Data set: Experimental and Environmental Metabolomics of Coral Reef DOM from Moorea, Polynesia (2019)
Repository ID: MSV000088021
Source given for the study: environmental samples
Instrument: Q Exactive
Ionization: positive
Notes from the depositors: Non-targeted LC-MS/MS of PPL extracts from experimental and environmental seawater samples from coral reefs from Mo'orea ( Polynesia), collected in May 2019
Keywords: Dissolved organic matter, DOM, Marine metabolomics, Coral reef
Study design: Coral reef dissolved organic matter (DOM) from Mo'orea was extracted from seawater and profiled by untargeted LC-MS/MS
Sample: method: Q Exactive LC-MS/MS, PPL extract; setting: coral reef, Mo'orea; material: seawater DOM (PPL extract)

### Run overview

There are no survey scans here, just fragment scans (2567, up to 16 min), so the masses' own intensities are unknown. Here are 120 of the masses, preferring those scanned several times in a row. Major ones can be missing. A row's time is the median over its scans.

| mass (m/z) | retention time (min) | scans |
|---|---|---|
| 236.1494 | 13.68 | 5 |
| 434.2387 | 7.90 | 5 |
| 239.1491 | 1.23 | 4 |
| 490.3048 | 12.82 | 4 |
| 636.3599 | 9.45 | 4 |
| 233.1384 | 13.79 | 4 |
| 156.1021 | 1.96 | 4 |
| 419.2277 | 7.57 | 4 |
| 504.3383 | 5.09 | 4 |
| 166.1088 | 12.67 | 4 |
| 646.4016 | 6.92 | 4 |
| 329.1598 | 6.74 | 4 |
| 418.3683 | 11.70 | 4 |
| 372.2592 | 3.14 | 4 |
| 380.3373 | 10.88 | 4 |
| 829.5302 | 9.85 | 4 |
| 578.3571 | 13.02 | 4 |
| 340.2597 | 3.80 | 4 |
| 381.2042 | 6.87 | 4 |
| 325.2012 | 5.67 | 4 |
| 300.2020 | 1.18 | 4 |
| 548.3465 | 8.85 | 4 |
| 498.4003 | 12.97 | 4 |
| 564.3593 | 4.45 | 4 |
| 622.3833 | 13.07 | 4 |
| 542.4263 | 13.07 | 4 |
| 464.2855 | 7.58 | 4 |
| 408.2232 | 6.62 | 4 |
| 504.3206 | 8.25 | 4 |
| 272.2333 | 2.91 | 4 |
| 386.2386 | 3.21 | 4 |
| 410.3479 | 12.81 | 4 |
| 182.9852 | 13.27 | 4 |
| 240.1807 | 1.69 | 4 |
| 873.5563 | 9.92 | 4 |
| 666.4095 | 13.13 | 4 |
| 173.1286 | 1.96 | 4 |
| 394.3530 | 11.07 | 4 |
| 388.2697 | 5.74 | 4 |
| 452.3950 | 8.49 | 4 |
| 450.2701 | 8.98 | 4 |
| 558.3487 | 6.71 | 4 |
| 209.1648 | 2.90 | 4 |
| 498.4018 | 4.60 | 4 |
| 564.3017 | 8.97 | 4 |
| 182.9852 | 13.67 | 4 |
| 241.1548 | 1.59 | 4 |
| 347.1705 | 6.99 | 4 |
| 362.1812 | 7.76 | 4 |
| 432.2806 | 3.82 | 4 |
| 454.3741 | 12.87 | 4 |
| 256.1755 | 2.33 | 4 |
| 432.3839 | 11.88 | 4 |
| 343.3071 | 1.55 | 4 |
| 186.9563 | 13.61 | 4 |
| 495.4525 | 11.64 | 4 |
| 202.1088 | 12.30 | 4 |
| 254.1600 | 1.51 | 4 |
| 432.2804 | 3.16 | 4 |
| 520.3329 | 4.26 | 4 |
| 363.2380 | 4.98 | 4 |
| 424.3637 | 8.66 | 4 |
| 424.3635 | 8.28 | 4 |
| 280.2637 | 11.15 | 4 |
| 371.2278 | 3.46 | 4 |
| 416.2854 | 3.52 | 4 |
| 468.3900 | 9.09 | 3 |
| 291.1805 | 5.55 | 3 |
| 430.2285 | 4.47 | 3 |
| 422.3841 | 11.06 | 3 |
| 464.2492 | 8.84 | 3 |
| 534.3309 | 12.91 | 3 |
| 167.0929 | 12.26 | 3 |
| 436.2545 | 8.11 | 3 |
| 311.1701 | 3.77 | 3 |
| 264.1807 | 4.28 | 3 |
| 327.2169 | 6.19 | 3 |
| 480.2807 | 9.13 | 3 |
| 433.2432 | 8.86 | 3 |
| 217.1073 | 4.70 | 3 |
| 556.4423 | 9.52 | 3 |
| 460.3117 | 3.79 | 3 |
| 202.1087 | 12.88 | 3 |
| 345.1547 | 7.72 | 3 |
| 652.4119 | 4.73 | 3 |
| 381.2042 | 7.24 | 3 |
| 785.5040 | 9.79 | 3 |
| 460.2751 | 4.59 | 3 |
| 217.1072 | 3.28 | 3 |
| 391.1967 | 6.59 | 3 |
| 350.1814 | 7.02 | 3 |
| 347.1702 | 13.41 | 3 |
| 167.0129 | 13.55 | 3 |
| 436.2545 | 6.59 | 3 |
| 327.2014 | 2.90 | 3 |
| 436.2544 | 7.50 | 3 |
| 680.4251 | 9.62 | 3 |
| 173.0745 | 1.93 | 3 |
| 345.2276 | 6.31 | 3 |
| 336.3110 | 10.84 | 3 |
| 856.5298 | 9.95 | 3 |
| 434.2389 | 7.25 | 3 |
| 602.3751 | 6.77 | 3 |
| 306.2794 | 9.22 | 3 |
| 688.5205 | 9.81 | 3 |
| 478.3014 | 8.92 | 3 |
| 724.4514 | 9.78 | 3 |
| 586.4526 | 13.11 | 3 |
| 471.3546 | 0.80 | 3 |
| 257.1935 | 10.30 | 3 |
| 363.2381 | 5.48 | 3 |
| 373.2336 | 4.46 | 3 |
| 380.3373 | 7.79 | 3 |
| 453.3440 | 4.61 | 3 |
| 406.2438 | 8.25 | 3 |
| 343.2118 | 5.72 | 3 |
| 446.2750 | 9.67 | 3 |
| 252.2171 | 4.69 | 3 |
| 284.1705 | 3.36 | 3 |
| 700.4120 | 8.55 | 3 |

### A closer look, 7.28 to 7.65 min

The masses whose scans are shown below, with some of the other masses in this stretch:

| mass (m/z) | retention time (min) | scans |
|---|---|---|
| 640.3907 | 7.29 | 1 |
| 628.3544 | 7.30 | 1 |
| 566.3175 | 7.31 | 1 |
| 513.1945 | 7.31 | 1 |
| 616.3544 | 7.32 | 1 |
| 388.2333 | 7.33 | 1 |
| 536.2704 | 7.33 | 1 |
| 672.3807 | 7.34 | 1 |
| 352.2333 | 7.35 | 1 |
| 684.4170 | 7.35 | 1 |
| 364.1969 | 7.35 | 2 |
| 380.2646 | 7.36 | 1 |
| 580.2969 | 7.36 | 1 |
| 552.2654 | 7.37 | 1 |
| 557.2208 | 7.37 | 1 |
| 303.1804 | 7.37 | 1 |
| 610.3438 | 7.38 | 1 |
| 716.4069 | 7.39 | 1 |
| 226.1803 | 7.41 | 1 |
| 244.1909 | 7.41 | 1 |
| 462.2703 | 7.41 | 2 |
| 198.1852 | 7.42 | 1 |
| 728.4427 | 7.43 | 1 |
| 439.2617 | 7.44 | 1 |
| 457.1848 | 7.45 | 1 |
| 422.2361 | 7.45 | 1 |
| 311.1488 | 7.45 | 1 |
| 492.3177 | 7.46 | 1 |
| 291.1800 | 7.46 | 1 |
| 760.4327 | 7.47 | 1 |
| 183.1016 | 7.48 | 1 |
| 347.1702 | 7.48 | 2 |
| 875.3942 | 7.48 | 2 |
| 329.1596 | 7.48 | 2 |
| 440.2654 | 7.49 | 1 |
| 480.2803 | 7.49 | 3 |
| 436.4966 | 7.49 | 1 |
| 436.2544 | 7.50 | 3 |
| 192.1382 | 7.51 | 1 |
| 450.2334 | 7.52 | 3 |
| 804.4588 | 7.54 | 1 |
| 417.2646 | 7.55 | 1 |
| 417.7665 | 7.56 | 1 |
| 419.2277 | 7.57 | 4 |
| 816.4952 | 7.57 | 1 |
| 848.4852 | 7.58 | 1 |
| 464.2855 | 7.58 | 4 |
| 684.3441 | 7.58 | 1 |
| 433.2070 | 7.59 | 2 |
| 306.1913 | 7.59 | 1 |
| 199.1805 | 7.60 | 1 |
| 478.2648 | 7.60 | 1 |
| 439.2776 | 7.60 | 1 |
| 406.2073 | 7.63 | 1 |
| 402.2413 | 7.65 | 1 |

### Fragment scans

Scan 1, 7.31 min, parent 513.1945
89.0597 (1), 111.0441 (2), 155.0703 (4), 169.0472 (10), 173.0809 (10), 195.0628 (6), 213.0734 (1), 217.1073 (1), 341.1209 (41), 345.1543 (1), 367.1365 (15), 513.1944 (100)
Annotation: Likely formula C22H34O12 ([M+Na]+, ion C22H34NaO12+).
Fragment ions: 111.0441 = C6H7O2+ | 155.0703 = C8H11O3+ | 169.0472 = C6H10NaO4+ | 173.0809 = C8H13O4+ | 195.0628 = C8H12NaO4+ | 341.1209 = C14H22NaO8+ | 367.1365 = C16H24NaO8+ | 513.1944 = C22H34NaO12+ (precursor)
Ranked candidates for C22H34O12 [M+Na]+: O=C(O)CCCCC(=O)OCCOC(=O)CCCCC(=O)OCCOC(=O)CCCCC(=O)O (in silico): 17% | other: 83%

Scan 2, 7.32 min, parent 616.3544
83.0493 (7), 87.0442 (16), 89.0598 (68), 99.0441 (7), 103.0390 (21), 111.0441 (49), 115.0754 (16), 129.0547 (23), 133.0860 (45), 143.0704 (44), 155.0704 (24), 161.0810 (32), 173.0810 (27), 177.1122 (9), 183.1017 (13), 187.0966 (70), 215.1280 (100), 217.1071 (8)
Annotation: Tentative composition C27H54NO14+.
Fragment ions: 83.0493 = C5H7O+ | 87.0442 = C4H7O2+ | 89.0598 = C4H9O2+ | 99.0441 = C5H7O2+ | 103.0390 = C4H7O3+ | 111.0441 = C6H7O2+ | 115.0754 = C6H11O2+ | 129.0547 = C6H9O3+ | 143.0704 = C7H11O3+ | 155.0704 = C8H11O3+ | 161.0810 = C7H13O4+ | 173.0810 = C8H13O4+ | 177.1122 = C8H17O4+ | 183.1017 = C10H15O3+ | 187.0966 = C9H15O4+ | 215.1280 = C11H19O4+ | 217.1071 = C10H17O5+

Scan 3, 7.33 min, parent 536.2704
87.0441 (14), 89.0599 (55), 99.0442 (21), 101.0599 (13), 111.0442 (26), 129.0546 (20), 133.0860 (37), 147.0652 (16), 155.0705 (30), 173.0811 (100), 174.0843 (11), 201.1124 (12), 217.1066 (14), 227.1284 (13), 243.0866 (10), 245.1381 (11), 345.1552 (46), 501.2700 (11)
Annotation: Tentative composition C24H42NO12+.
Fragment ions: 87.0441 = C4H7O2+ | 89.0599 = C4H9O2+ | 99.0442 = C5H7O2+ | 101.0599 = C5H9O2+ | 111.0442 = C6H7O2+ | 129.0546 = C6H9O3+ | 147.0652 = C6H11O4+ | 155.0705 = C8H11O3+ | 173.0811 = C8H13O4+ | 201.1124 = C10H17O4+ | 217.1066 = C10H17O5+ | 227.1284 = C12H19O4+ | 243.0866 = C11H15O6+ | 245.1381 = C12H21O5+ | 345.1552 = C16H25O8+

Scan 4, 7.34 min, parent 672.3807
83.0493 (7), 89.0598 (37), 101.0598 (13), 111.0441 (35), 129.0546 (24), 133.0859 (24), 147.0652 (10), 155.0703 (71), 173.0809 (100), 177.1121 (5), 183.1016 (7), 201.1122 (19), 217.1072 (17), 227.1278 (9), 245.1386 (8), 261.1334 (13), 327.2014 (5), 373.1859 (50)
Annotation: Tentative formulas, best first: C30H58NO15+ 0.80. Top candidate: [M+NH4]+ of C30H54O15. Under C30H58NO15+: assigned ions: 327.2014 C14H31O8+, 261.1334 C12H21O6+, 245.1386 C12H21O5+, 227.1278 C12H19O4+, 217.1072 C10H17O5+, 201.1122 C10H17O4+, 183.1016 C10H15O3+, 177.1121 C8H17O4+, 173.0809 C8H13O4+, 155.0703 C8H11O3+, 147.0652 C6H11O4+, 129.0546 C6H9O3+, 111.0441 C6H7O2+, 101.0598 C5H9O2+, 89.0598 C4H9O2+, 83.0493 C5H7O+.

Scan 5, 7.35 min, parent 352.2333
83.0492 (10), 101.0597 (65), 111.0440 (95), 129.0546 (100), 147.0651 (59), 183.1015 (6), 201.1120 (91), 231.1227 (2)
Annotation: Likely formula C16H30O7 ([M+NH4]+, ion C16H34NO7+).
Fragment ions: 83.0492 = C5H7O+ | 101.0597 = C5H9O2+ | 111.0440 = C6H7O2+ | 129.0546 = C6H9O3+ | 147.0651 = C6H11O4+ | 183.1015 = C10H15O3+

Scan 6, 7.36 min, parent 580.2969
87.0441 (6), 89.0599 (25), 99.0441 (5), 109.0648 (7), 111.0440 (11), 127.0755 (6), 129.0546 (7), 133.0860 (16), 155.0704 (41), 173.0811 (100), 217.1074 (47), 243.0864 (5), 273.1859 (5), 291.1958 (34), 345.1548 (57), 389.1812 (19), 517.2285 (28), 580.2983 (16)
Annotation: Likely formula C26H42O13 ([M+NH4]+, ion C26H46NO13+). Class: Carboxylic acids and derivatives.
Fragment ions: 87.0441 = C4H7O2+ | 89.0599 = C4H9O2+ | 99.0441 = C5H7O2+ | 109.0648 = C7H9O+ | 111.0440 = C6H7O2+ | 127.0755 = C7H11O2+ | 129.0546 = C6H9O3+ | 155.0704 = C8H11O3+ | 173.0811 = C8H13O4+ | 217.1074 = C10H17O5+ | 243.0864 = C11H15O6+ | 273.1859 = C18H25O2+ | 291.1958 = C18H27O3+ | 345.1548 = C16H25O8+ | 389.1812 = C18H29O9+ | 517.2285 = C24H37O12+ | 580.2983 = C26H46NO13+ (precursor)

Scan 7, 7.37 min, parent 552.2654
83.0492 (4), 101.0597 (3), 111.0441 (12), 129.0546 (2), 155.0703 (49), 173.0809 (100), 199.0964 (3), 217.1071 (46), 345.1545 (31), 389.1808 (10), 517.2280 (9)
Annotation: Likely formula C24H38O13 ([M+NH4]+, ion C24H42NO13+). Class: Carboxylic acids and derivatives.
Fragment ions: 111.0441 = C6H7O2+ | 155.0703 = C8H11O3+ | 173.0809 = C8H13O4+ | 217.1071 = C10H17O5+ | 345.1545 = C16H25O8+ | 389.1808 = C18H29O9+ | 517.2280 = C24H37O12+ (loss of H2O + NH3)
Ranked candidates for C24H38O13 [M+NH4]+: O=C(O)CCCCC(=O)OCCOC(=O)CCCCC(=O)OCCOC(=O)CCCCC(=O)OCCO (in silico): 8% | O=C(O)CCCCC(=O)OCCOCCOC(=O)CCCCC(=O)OCCOC(=O)CCCCC(=O)O (in silico): 3% | other: 89%

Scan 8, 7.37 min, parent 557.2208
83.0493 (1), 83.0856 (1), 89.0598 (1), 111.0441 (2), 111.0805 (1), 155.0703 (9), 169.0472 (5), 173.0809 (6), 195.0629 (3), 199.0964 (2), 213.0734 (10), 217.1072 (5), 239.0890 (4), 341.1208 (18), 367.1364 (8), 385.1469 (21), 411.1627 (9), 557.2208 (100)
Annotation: Elutes with scan 7, and the two masses fit one molecule, C24H38O13, as [M+NH4]+ there and [M+Na]+ here. The ion is then C24H38NaO13+.
Fragment ions: 83.0493 = C5H7O+ | 83.0856 = C6H11+ | 111.0441 = C6H7O2+ | 155.0703 = C8H11O3+ | 169.0472 = C6H10NaO4+ | 173.0809 = C8H13O4+ | 195.0629 = C8H12NaO4+ | 199.0964 = C10H15O4+ | 213.0734 = C8H14NaO5+ | 217.1072 = C10H17O5+ | 239.0890 = C10H16NaO5+ | 341.1208 = C14H22NaO8+ | 367.1364 = C16H24NaO8+ | 385.1469 = C16H26NaO9+ | 411.1627 = C18H28NaO9+ | 557.2208 = C24H38NaO13+ (precursor)
Ranked candidates for C24H38O13 [M+Na]+: O=C(O)CCCCC(=O)OCCOC(=O)CCCCC(=O)OCCOC(=O)CCCCC(=O)OCCO (in silico): 17% | other: 83%

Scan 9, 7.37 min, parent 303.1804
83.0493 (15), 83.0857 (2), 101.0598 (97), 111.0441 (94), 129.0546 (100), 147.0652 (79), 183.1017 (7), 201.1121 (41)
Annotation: Likely formula C15H26O6 ([M+H]+, ion C15H27O6+).
Fragment ions: 83.0493 = C5H7O+ | 101.0598 = C5H9O2+ | 111.0441 = C6H7O2+ | 129.0546 = C6H9O3+ | 147.0652 = C6H11O4+ | 183.1017 = C10H15O3+ | 201.1121 = C10H17O4+

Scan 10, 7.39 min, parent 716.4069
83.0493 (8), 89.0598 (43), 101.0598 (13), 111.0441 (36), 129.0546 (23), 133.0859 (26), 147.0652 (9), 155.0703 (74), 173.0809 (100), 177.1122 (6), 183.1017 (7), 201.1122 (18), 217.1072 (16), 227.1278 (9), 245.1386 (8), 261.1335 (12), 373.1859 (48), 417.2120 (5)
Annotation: Tentative formulas, best first: C32H62NO16+ 0.88. Top candidate: [M+NH4]+ of C32H58O16. Under C32H62NO16+: fragment formulas: 373.1859 C18H29O8+, 261.1335 C12H21O6+, 245.1386 C12H21O5+, 227.1278 C12H19O4+, 217.1072 C10H17O5+, 201.1122 C10H17O4+, 183.1017 C10H15O3+, 177.1122 C8H17O4+, 173.0809 C8H13O4+, 155.0703 C8H11O3+, 147.0652 C6H11O4+, 129.0546 C6H9O3+, 111.0441 C6H7O2+, 101.0598 C5H9O2+, 89.0598 C4H9O2+, 83.0493 C5H7O+.

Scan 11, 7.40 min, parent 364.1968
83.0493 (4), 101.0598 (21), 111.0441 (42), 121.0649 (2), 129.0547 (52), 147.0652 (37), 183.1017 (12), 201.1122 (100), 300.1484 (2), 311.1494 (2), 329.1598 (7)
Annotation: Tentatively 6-[4-(5-carboxypentanoyloxy)butoxy]-6-oxohexanoic acid, O=C(O)CCCCC(=O)OCCCCOC(=O)CCCCC(=O)O or a related isomer (C16H26O8, [M+NH4]+).
Fragment ions: 83.0493 = C5H7O+ | 101.0598 = C5H9O2+ | 111.0441 = C6H7O2+ | 129.0547 = C6H9O3+ | 147.0652 = C6H11O4+ | 183.1017 = C10H15O3+ | 201.1122 = C10H17O4+ | 329.1598 = C16H25O7+ (loss of H2O + NH3)
Ranked candidates for C16H26O8 [M+NH4]+: 6-[4-(5-carboxypentanoyloxy)butoxy]-6-oxohexanoic acid, O=C(O)CCCCC(=O)OCCCCOC(=O)CCCCC(=O)O: 41% | 6-[3-(5-carboxypentanoyloxy)butoxy]-6-oxohexanoic acid, CC(CCOC(=O)CCCCC(=O)O)OC(=O)CCCCC(=O)O: 15% | other: 44%

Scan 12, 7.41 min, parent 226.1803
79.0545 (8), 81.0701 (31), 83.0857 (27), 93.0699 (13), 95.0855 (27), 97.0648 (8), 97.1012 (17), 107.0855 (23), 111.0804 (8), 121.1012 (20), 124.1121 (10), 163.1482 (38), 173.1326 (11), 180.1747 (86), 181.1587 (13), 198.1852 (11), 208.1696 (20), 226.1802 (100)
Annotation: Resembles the [M+H-H2O]+ spectrum of Brassylic acid (O=C(O)CCCCCCCCCCCC(=O)O, m/z 227.1642); the precursor differs by +HN -O. Ion formula C13H24NO2+. Likely change: O replaced by NH (such as acid to amide). The link is tentative.
Fragment ions: 79.0545 = C6H7+ | 81.0701 = C6H9+ | 83.0857 = C6H11+ | 93.0699 = C7H9+ | 95.0855 = C7H11+ | 97.0648 = C6H9O+ | 97.1012 = C7H13+ | 107.0855 = C8H11+ | 111.0804 = C7H11O+ | 121.1012 = C9H13+ | 124.1121 = C8H14N+ | 163.1482 = C12H19+ (loss of CH5NO2) | 173.1326 = C13H17+ (loss of 2 H2O + NH3) | 180.1747 = C12H22N+ (loss of CH2O2) | 181.1587 = C12H21O+ (loss of CH3NO) | 208.1696 = C13H22NO+ (loss of H2O) | 226.1802 = C13H24NO2+ (precursor)

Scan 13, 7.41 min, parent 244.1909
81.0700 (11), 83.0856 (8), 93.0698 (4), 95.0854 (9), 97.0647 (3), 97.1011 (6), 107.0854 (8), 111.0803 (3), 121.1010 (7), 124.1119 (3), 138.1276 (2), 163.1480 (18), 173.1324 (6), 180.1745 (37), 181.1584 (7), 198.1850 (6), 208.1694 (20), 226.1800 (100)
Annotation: Likely formula C13H25NO3 ([M+H]+, ion C13H26NO3+).
Fragment ions: 81.0700 = C6H9+ | 83.0856 = C6H11+ | 93.0698 = C7H9+ | 95.0854 = C7H11+ | 97.1011 = C7H13+ | 107.0854 = C8H11+ | 121.1010 = C9H13+ | 163.1480 = C12H19+ | 173.1324 = C13H17+ | 180.1745 = C12H22N+ (loss of CH2O2 + H2O) | 181.1584 = C12H21O+ (loss of CH5NO2) | 198.1850 = C12H24NO+ (loss of CH2O2) | 208.1694 = C13H22NO+ (loss of 2 H2O) | 226.1800 = C13H24NO2+ (loss of H2O)
Ranked candidates for C13H25NO3 [M+H]+: 13-amino-13-oxotridecanoic acid, NC(=O)CCCCCCCCCCCC(=O)O (in silico): 21% | other: 79%

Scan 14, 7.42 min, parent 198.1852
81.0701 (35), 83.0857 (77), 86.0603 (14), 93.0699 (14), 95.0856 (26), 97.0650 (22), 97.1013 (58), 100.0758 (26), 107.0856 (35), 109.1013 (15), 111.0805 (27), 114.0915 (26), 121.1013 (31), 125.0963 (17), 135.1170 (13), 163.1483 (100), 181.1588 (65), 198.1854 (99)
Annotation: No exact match. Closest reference: 3-hydroxylauric acid, CCCCCCCCCC(O)CC(=O)O ([M+H-H2O]+ 199.1693), shifted by -0.9840 (+HN -O). Ion formula C12H24NO+. Reads as O replaced by NH (such as acid to amide).
Fragment ions: 81.0701 = C6H9+ | 83.0857 = C6H11+ | 86.0603 = C4H8NO+ | 93.0699 = C7H9+ | 95.0856 = C7H11+ | 97.0650 = C6H9O+ | 97.1013 = C7H13+ | 100.0758 = C5H10NO+ (loss of C7H14) | 107.0856 = C8H11+ | 109.1013 = C8H13+ (loss of C4H11NO) | 111.0805 = C7H11O+ (loss of C5H13N) | 114.0915 = C6H12NO+ (loss of C6H12) | 121.1013 = C9H13+ | 125.0963 = C8H13O+ (loss of C4H11N) | 135.1170 = C10H15+ | 163.1483 = C12H19+ (loss of H2O + NH3) | 181.1588 = C12H21O+ (loss of NH3) | 198.1854 = C12H24NO+ (precursor)

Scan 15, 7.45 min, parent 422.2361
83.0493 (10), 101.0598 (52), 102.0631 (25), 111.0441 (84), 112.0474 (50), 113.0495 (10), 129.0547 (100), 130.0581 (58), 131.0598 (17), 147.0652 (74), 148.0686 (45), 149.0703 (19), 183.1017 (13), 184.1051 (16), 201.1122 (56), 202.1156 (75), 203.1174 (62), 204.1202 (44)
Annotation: Fragments with one fitting formula: 147.0652 C6H11O4+, 129.0547 C6H9O3+, 111.0441 C6H7O2+, 101.0598 C5H9O2+, 83.0493 C5H7O+.

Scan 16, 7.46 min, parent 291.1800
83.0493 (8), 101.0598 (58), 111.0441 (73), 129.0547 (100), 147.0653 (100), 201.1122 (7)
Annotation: Likely formula C14H26O6 ([M+H]+, ion C14H27O6+).
Fragment ions: 83.0493 = C5H7O+ | 101.0598 = C5H9O2+ | 111.0441 = C6H7O2+ | 129.0547 = C6H9O3+ | 147.0653 = C6H11O4+ | 201.1122 = C10H17O4+ (loss of C4H10O2)

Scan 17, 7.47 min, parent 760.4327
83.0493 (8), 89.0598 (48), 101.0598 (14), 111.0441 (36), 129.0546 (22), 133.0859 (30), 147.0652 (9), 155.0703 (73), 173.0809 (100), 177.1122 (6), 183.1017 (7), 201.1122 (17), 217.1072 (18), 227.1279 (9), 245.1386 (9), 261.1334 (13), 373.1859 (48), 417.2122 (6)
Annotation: Fragments with one fitting formula: 173.0809 C8H13O4+, 155.0703 C8H11O3+, 147.0652 C6H11O4+, 129.0546 C6H9O3+, 111.0441 C6H7O2+, 101.0598 C5H9O2+, 89.0598 C4H9O2+, 83.0493 C5H7O+. Commonly read as 89.0598 (polyethylene glycol unit), though other structures fit.

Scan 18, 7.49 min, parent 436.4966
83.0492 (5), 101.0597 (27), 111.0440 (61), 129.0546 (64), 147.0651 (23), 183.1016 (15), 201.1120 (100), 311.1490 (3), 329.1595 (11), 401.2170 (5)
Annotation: Fragments with one fitting formula: 147.0651 C6H11O4+, 129.0546 C6H9O3+, 111.0440 C6H7O2+, 101.0597 C5H9O2+, 83.0492 C5H7O+.

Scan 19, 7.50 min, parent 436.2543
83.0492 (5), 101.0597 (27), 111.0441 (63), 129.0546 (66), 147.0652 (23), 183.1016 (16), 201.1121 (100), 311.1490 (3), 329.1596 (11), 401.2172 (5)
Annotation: Tentatively (AA-BD)2 linear, O=C(O)CCCCC(=O)OCCCCOC(=O)CCCCC(=O)OCCCCO (C20H34O9, [M+NH4]+).
Fragment ions: 83.0492 = C5H7O+ | 101.0597 = C5H9O2+ | 111.0441 = C6H7O2+ | 129.0546 = C6H9O3+ | 147.0652 = C6H11O4+ | 183.1016 = C10H15O3+ | 201.1121 = C10H17O4+ | 401.2172 = C20H33O8+ (loss of H2O + NH3)
Ranked candidates for C20H34O9 [M+NH4]+: (AA-BD)2 linear, O=C(O)CCCCC(=O)OCCCCOC(=O)CCCCC(=O)OCCCCO: 63% | other: 37%

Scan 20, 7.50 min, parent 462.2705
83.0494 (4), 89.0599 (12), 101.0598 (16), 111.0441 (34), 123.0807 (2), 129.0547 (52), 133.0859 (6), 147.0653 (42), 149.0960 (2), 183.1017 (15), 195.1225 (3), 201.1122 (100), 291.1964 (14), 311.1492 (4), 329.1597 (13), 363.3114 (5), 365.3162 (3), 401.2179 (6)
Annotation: Likely formula C22H36O9 ([M+NH4]+, ion C22H40NO9+).
Fragment ions: 89.0599 = C4H9O2+ | 101.0598 = C5H9O2+ | 111.0441 = C6H7O2+ | 129.0547 = C6H9O3+ | 147.0653 = C6H11O4+ | 183.1017 = C10H15O3+ | 201.1122 = C10H17O4+ | 329.1597 = C16H25O7+ | 401.2179 = C20H33O8+ (loss of C2H7NO)

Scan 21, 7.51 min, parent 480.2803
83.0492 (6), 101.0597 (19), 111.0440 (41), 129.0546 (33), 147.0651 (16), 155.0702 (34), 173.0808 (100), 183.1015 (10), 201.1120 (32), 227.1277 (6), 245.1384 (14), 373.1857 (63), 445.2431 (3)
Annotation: Likely formula C22H38O10 ([M+NH4]+, ion C22H42NO10+).
Fragment ions: 83.0492 = C5H7O+ | 101.0597 = C5H9O2+ | 111.0440 = C6H7O2+ | 129.0546 = C6H9O3+ | 147.0651 = C6H11O4+ | 155.0702 = C8H11O3+ | 173.0808 = C8H13O4+ | 183.1015 = C10H15O3+ | 201.1120 = C10H17O4+ | 227.1277 = C12H19O4+ | 245.1384 = C12H21O5+

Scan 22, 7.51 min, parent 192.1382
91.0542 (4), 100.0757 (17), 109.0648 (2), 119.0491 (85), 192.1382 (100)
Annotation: DEET, CCN(CC)C(=O)c1cccc(C)c1; C12H17NO, [M+H]+. No standard was run. Class: Benzene and substituted derivatives.
Fragment ions: 91.0542 = C7H7+ (piece *c1cccc(C)c1) | 100.0757 = C5H10NO+ (piece *C(=O)N(CC)CC) | 119.0491 = C8H7O+ (piece *C(=O)c1cccc(C)c1) | 192.1382 = C12H18NO+ (precursor)
Ranked candidates for C12H17NO [M+H]+: DEET, CCN(CC)C(=O)c1cccc(C)c1: 94% | other: 6%

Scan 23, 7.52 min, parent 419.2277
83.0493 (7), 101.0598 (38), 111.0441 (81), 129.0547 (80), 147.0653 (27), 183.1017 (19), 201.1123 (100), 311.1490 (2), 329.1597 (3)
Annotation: Appears at about the same time as scan 19, and together they fit one molecule, C20H34O9, as [M+NH4]+ there and [M+H]+ here. Formula C20H34O9, ion [M+H]+. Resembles (AA-BD)2 linear (O=C(O)CCCCC(=O)OCCCCOC(=O)CCCCC(=O)OCCCCO) but not peak for peak; possibly an isomer.
Fragment ions: 83.0493 = C5H7O+ | 101.0598 = C5H9O2+ | 111.0441 = C6H7O2+ | 129.0547 = C6H9O3+ | 147.0653 = C6H11O4+ | 183.1017 = C10H15O3+ | 201.1123 = C10H17O4+ | 329.1597 = C16H25O7+ (loss of C4H10O2)

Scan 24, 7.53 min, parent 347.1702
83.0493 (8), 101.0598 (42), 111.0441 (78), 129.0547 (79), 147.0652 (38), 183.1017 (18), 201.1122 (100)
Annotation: Likely formula C16H26O8 ([M+H]+, ion C16H27O8+).
Fragment ions: 83.0493 = C5H7O+ | 101.0598 = C5H9O2+ | 111.0441 = C6H7O2+ | 129.0547 = C6H9O3+ | 147.0652 = C6H11O4+ | 183.1017 = C10H15O3+ | 201.1122 = C10H17O4+
Ranked candidates for C16H26O8 [M+H]+: 6-[4-(5-carboxypentanoyloxy)butoxy]-6-oxohexanoic acid, O=C(O)CCCCC(=O)OCCCCOC(=O)CCCCC(=O)O: 42% | 6-[3-(5-carboxypentanoyloxy)butoxy]-6-oxohexanoic acid, CC(CCOC(=O)CCCCC(=O)O)OC(=O)CCCCC(=O)O: 15% | CC(COC(=O)CCCCC(=O)O)COC(=O)CCCCC(=O)O: 5% | other: 38%

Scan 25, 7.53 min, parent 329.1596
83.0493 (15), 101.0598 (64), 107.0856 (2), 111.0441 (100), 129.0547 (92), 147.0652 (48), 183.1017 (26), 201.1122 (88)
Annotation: Comes out with scan 24, and together they fit one molecule, C16H26O8, as [M+H]+ there and [M+H-H2O]+ here. The ion is then C16H25O7+.
Fragment ions: 83.0493 = C5H7O+ | 101.0598 = C5H9O2+ | 111.0441 = C6H7O2+ | 129.0547 = C6H9O3+ | 147.0652 = C6H11O4+ | 183.1017 = C10H15O3+ | 201.1122 = C10H17O4+

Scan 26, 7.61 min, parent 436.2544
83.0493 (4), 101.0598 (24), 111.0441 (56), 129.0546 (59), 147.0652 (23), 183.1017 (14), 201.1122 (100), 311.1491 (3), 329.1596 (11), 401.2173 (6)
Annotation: Tentatively (AA-BD)2 linear, O=C(O)CCCCC(=O)OCCCCOC(=O)CCCCC(=O)OCCCCO (C20H34O9, [M+NH4]+).
Fragment ions: 83.0493 = C5H7O+ | 101.0598 = C5H9O2+ | 111.0441 = C6H7O2+ | 129.0546 = C6H9O3+ | 147.0652 = C6H11O4+ | 183.1017 = C10H15O3+ | 201.1122 = C10H17O4+ | 401.2173 = C20H33O8+ (loss of H2O + NH3)
Ranked candidates for C20H34O9 [M+NH4]+: (AA-BD)2 linear, O=C(O)CCCCC(=O)OCCCCOC(=O)CCCCC(=O)OCCCCO: 63% | other: 37%

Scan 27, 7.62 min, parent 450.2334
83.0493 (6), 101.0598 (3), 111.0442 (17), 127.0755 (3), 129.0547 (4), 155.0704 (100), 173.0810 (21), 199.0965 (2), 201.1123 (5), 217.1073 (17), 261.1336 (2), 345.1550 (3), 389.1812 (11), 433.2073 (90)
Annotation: [M+NH4]+ of C20H32O10, probably 1,4,7,14,17,20-hexaoxacyclohexacosane-8,13,21,26-tetrone, O=C1CCCCC(=O)OCCOCCOC(=O)CCCCC(=O)OCCOCCO1.
Fragment ions: 83.0493 = C5H7O+ | 111.0442 = C6H7O2+ | 129.0547 = C6H9O3+ | 155.0704 = C8H11O3+ | 173.0810 = C8H13O4+ | 201.1123 = C10H17O4+ | 217.1073 = C10H17O5+ | 389.1812 = C18H29O9+ (loss of C2H7NO) | 433.2073 = C20H33O10+ (loss of NH3)
Ranked candidates for C20H32O10 [M+NH4]+: 1,4,7,14,17,20-hexaoxacyclohexacosane-8,13,21,26-tetrone, O=C1CCCCC(=O)OCCOCCOC(=O)CCCCC(=O)OCCOCCO1: 73% | other: 27%

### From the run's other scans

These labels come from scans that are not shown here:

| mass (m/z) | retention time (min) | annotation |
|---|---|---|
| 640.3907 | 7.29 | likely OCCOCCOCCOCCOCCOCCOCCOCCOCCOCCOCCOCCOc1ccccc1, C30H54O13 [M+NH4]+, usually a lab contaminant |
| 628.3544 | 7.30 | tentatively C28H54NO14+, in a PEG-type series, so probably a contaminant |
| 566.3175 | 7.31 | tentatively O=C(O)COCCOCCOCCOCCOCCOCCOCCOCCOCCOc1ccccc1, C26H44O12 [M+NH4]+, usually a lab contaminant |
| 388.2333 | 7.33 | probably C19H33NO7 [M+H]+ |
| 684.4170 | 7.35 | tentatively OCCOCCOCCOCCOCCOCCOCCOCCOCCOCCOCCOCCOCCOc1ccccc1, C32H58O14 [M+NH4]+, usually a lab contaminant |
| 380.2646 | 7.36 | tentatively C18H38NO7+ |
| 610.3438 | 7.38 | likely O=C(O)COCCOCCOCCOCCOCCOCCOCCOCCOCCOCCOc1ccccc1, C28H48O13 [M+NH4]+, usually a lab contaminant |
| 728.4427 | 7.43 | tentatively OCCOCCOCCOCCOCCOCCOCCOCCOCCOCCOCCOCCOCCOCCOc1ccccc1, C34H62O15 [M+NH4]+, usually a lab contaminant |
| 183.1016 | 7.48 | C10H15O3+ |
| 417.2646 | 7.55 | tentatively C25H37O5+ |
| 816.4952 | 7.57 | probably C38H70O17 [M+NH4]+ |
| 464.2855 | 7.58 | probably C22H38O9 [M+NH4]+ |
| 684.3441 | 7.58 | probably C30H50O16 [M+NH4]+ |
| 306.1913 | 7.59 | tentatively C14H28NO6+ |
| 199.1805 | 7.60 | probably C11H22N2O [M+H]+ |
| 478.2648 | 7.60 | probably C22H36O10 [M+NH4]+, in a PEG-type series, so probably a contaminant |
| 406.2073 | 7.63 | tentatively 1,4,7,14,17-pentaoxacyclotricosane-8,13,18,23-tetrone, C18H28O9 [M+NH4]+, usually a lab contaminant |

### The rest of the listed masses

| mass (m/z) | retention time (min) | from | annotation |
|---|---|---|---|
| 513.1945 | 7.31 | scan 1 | probably C22H34O12 [M+Na]+ |
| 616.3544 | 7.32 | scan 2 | tentatively C27H54NO14+ |
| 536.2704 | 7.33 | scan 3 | tentatively C24H42NO12+ |
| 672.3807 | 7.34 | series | likely a PEG-type polymer or detergent, one of a series 44.026 Da apart in neutral mass |
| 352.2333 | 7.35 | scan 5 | probably C16H30O7 [M+NH4]+ |
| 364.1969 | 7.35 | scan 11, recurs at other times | tentatively 6-[4-(5-carboxypentanoyloxy)butoxy]-6-oxohexanoic acid or an isomer, C16H26O8 [M+NH4]+, usually a lab contaminant (perhaps background, or a peak's tail) |
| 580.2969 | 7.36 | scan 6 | probably C26H42O13 [M+NH4]+ |
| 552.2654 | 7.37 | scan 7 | probably C24H38O13 [M+NH4]+ |
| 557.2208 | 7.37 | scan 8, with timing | probably [M+Na]+ of the molecule that gives 552.2654 (C24H38O13) |
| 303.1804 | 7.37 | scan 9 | probably C15H26O6 [M+H]+ |
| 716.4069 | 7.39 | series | likely a PEG-type polymer or detergent, one of a series 44.026 Da apart in neutral mass |
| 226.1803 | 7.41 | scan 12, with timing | probably [M+H-H2O]+ of the molecule that gives 244.1909 (C13H25NO3) |
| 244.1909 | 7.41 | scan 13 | probably C13H25NO3 [M+H]+ |
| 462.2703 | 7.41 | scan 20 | probably C22H36O9 [M+NH4]+ |
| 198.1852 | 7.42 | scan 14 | C12H24NO+ |
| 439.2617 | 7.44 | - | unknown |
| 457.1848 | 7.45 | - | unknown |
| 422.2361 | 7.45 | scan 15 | unknown |
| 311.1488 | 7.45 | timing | probably [M+H-2H2O]+ of the molecule that gives 347.1702 (C16H26O8) |
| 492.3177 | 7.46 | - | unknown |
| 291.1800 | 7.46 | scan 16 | probably C14H26O6 [M+H]+ |
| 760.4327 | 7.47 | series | likely a PEG-type polymer or detergent, one of a series 44.026 Da apart in neutral mass |
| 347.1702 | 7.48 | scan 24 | probably C16H26O8 [M+H]+ |
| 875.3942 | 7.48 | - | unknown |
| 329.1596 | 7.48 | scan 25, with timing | probably [M+H-H2O]+ of the molecule that gives 347.1702 (C16H26O8) |
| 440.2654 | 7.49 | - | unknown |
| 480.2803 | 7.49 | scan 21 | probably C22H38O10 [M+NH4]+ |
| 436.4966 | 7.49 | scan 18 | unknown |
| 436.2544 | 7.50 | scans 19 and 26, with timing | probably [M+NH4]+ of the molecule that gives 419.2277 (tentatively (AA-BD)2 linear or an isomer), usually a lab contaminant |
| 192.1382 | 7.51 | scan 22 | DEET, C12H17NO [M+H]+ |
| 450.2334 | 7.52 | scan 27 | likely 1,4,7,14,17,20-hexaoxacyclohexacosane-8,13,21,26-tetrone, C20H32O10 [M+NH4]+, usually a lab contaminant |
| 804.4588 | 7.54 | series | likely a PEG-type polymer or detergent, one of a series 44.026 Da apart in neutral mass |
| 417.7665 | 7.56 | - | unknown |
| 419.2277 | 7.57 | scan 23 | tentatively (AA-BD)2 linear or an isomer, C20H34O9 [M+H]+, usually a lab contaminant |
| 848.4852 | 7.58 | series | likely a PEG-type polymer or detergent, one of a series 44.026 Da apart in neutral mass |
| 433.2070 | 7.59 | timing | probably [M+H]+ of the molecule that gives 450.2334 (C20H32O10), usually a lab contaminant |
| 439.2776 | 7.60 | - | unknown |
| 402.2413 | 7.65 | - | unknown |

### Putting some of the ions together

- At 7.37 min, 2 masses probably come from one molecule, C24H38O13: 552.2654 [M+NH4]+ and 557.2208 [M+Na]+.
- At 7.41 min, 2 masses probably come from one molecule, C13H25NO3: 244.1909 [M+H]+ and 226.1803 [M+H-H2O]+.
- At 7.48 min, 3 masses probably come from one molecule, C16H26O8: 347.1702 [M+H]+, 329.1596 [M+H-H2O]+ and 311.1488 [M+H-2H2O]+.
- At 7.52 min, 2 masses probably come from one molecule, likely 1,4,7,14,17,20-hexaoxacyclohexacosane-8,13,21,26-tetrone (C20H32O10), usually a lab contaminant: 450.2334 [M+NH4]+ and 433.2070 [M+H]+.
- At 7.57 min, 2 masses probably come from one molecule, tentatively (AA-BD)2 linear or an isomer (C20H34O9), usually a lab contaminant: 419.2277 [M+H]+ and 436.2544 [M+NH4]+.